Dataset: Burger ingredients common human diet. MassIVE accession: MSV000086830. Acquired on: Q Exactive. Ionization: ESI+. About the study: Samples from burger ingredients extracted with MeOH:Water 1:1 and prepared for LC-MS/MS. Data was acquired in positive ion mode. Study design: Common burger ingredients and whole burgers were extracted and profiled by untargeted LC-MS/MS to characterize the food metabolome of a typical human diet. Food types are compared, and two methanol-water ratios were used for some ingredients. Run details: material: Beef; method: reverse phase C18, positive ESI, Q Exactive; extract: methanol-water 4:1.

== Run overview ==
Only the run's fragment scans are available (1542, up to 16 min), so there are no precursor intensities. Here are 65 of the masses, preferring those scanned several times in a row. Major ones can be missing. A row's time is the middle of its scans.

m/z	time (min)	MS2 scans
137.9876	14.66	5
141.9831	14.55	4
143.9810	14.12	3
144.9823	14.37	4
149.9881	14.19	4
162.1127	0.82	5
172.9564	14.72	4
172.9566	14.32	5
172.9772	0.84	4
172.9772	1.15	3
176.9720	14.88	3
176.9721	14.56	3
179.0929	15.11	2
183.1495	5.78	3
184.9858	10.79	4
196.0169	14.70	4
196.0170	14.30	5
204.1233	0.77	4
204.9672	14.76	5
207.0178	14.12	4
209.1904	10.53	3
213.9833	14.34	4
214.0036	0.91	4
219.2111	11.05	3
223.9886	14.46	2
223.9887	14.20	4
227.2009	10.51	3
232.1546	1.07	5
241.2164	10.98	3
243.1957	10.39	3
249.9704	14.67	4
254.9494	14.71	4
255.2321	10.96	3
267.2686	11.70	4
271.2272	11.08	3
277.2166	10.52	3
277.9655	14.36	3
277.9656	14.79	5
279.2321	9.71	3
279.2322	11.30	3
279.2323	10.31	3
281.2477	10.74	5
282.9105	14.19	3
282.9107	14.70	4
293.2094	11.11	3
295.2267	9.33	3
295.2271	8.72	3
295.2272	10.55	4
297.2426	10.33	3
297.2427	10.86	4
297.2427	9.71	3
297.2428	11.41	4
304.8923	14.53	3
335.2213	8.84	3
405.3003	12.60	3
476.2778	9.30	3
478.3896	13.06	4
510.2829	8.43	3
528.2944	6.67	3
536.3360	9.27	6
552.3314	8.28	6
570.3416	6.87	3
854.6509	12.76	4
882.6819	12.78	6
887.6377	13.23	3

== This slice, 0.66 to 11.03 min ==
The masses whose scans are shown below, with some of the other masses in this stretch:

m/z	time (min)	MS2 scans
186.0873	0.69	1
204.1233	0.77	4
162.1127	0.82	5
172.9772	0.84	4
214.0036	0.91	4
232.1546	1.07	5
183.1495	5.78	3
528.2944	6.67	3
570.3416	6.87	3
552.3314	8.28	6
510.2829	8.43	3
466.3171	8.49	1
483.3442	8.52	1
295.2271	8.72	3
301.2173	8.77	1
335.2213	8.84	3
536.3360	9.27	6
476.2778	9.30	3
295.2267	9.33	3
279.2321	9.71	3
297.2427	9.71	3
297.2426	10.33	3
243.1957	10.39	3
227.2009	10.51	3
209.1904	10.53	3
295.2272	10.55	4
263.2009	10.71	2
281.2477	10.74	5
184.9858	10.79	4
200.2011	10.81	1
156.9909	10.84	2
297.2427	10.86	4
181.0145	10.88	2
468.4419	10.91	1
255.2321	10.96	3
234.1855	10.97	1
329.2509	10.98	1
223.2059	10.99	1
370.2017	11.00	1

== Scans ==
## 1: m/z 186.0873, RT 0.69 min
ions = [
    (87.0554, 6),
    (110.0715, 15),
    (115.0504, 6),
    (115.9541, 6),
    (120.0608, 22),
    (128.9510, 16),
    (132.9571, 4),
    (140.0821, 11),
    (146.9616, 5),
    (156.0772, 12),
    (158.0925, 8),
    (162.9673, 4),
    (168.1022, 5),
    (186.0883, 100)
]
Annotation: Assigned ions: 156.0772 C6H10N3O2+, 140.0821 C6H10N3O+, 110.0715 C5H8N3+. Ion formula probably C7H12N3O3+.

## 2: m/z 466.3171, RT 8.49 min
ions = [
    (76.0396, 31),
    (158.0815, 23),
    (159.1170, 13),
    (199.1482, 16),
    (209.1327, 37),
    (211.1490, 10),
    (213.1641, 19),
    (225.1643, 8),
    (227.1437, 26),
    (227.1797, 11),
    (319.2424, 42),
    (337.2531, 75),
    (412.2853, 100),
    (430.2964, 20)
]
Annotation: Peaks explained: 412.2853 C26H38NO3+, 337.2531 C24H33O+, 319.2424 C24H31+, 227.1437 C16H19O+, 209.1327 C16H17+, 76.0396 C2H6NO2+. [M+H]+, C26H43NO6, CC(CCC(O)=NCC(=O)O)C1CCC2C3C(O)CC4CC(O)CCC4(C)C3CC(O)C12C, glycocholic acid [level 2]. Compound class: Lipids and lipid-like molecules > Steroids and steroid derivatives.

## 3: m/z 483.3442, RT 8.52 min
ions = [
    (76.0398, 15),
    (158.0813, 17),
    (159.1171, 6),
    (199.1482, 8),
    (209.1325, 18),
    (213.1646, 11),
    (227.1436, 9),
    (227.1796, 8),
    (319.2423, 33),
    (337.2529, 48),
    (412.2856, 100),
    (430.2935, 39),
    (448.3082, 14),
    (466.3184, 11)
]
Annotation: Elutes with scan 2, and the two masses fit one molecule, C26H43NO6, as [M+H]+ there and [M+NH4]+ here. Assigned ions: 412.2856 C26H38NO3+, 337.2529 C24H33O+, 319.2423 C24H31+, 209.1325 C16H17+. Tentatively glycocholic acid, CC(CCC(=O)NCC(=O)O)C1CCC2C3C(O)CC4CC(O)CCC4(C)C3CC(O)C12C (C26H43NO6, [M+NH4]+). Likely class: Steroids and steroid derivatives.
Candidates for C26H43NO6 [M+NH4]+, with the chance of each:
- 0.69 glycocholic acid, CC(CCC(=O)NCC(=O)O)C1CCC2C3C(O)CC4CC(O)CCC4(C)C3CC(O)C12C
- 0.05 glycohyocholic acid, CC(CCC(=O)NCC(=O)O)C1CCC2C3C(O)C(O)C4CC(O)CCC4(C)C3CCC12C
- 0.26 none of these

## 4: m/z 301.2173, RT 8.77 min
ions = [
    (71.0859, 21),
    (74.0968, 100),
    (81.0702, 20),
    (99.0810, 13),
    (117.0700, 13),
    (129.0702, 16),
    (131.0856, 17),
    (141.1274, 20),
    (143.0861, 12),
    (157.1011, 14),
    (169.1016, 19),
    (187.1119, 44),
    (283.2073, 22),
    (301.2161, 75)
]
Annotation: The ion is C20H29O2+.

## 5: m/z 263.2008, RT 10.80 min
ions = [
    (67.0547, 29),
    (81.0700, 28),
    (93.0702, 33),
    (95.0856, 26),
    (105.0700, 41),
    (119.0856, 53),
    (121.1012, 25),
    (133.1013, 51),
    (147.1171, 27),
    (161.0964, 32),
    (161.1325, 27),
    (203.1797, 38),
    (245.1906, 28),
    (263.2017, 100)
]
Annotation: Tentatively the lipid FA 17:3;O (C17H28O3, [M+H-H2O]+).

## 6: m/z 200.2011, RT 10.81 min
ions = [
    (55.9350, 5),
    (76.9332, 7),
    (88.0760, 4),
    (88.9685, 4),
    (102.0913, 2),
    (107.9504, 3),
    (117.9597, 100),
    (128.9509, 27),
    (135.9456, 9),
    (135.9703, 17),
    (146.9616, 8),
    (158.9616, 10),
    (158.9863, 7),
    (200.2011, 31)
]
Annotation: The ion is C12H26NO+. Some main peaks are unassigned, so the spectrum may be mixed.

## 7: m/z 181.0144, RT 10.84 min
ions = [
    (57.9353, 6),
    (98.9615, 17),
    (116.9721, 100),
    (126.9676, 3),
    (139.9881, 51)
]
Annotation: Likely inorganic or metal-containing ion.

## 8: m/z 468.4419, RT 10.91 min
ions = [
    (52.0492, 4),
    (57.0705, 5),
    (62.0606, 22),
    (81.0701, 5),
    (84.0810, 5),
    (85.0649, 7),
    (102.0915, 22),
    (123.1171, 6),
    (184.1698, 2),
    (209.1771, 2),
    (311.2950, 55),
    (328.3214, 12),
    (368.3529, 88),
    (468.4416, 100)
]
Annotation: Likely CCCCCCCCCCCCCCCCCC(=O)OCCN1C(C)(C)CC(O)CC1(C)C or a close isomer (C29H57NO3, [M+H]+). Likely class: Fatty Acyls.

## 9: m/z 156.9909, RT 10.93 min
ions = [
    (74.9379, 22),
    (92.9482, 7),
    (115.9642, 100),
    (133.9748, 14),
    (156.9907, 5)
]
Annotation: Likely inorganic or metal-containing ion.

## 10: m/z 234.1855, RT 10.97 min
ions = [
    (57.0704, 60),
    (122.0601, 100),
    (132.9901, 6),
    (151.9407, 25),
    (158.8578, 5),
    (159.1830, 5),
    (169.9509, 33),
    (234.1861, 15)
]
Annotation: Ion C15H24NO+, likely [M+H]+ of C15H23NO; structure open.

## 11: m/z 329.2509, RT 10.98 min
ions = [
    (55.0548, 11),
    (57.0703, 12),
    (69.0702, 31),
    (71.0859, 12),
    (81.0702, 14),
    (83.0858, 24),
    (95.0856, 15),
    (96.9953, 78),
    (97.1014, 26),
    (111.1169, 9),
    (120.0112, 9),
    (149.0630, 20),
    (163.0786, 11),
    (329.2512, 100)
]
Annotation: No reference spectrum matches. No confident formula. Fragments with one fitting formula: 97.1014 C7H13+, 95.0856 C7H11+, 83.0858 C6H11+, 81.0702 C6H9+, 69.0702 C5H9+.

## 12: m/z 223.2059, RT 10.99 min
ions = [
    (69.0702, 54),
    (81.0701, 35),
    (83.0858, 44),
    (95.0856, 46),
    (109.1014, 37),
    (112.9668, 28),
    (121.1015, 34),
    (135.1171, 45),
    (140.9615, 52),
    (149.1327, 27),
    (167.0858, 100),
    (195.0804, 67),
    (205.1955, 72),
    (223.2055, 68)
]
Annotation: Assigned ions: 205.1955 C15H25+, 95.0856 C7H11+, 69.0702 C5H9+. The ion is C15H27O+.

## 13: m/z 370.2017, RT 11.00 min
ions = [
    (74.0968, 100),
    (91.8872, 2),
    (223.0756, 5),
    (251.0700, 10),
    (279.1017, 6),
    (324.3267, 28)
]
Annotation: Ion formula probably C22H28NO4+. A better scan would help confirm this.

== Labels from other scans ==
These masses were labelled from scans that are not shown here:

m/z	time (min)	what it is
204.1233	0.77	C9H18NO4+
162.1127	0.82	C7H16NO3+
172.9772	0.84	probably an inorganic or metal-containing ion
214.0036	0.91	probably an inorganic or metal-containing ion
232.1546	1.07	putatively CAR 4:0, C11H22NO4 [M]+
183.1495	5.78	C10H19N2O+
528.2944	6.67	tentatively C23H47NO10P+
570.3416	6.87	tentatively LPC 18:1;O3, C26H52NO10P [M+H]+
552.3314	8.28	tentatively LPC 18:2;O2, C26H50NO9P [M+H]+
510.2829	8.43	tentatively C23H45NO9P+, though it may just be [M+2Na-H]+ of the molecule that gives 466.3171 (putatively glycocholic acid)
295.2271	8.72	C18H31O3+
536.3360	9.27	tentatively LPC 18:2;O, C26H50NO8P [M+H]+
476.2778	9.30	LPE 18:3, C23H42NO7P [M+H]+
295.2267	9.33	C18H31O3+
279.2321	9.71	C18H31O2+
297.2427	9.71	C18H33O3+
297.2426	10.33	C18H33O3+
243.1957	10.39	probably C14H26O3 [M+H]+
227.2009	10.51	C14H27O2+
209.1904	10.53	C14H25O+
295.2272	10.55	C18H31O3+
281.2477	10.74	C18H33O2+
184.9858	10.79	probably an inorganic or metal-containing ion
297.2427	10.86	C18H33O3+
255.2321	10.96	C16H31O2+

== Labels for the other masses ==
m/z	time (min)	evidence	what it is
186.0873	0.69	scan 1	tentatively C7H12N3O3+
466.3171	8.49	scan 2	putatively glycocholic acid, C26H43NO6 [M+H]+
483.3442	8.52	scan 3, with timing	probably [M+NH4]+ of the molecule that gives 466.3171 (putatively glycocholic acid)
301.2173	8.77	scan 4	C20H29O2+
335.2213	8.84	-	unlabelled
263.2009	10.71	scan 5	tentatively FA 17:3;O, C17H28O3 [M+H-H2O]+
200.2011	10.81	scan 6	probably C12H26NO+ (the spectrum may be mixed)
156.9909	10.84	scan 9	probably an inorganic or metal-containing ion
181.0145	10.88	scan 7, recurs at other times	probably an inorganic or metal-containing ion (perhaps background, or a peak's tail)
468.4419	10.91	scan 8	likely CCCCCCCCCCCCCCCCCC(=O)OCCN1C(C)(C)CC(O)CC1(C)C or an isomer, C29H57NO3 [M+H]+, usually a lab contaminant
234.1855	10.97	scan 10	probably C15H23NO [M+H]+
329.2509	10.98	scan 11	unlabelled
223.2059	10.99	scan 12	C15H27O+
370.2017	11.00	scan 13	tentatively C22H28NO4+

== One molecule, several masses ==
- At 8.49 min, 2 masses probably come from one molecule, putatively glycocholic acid (C26H43NO6): 466.3171 [M+H]+ and 483.3442 [M+NH4]+.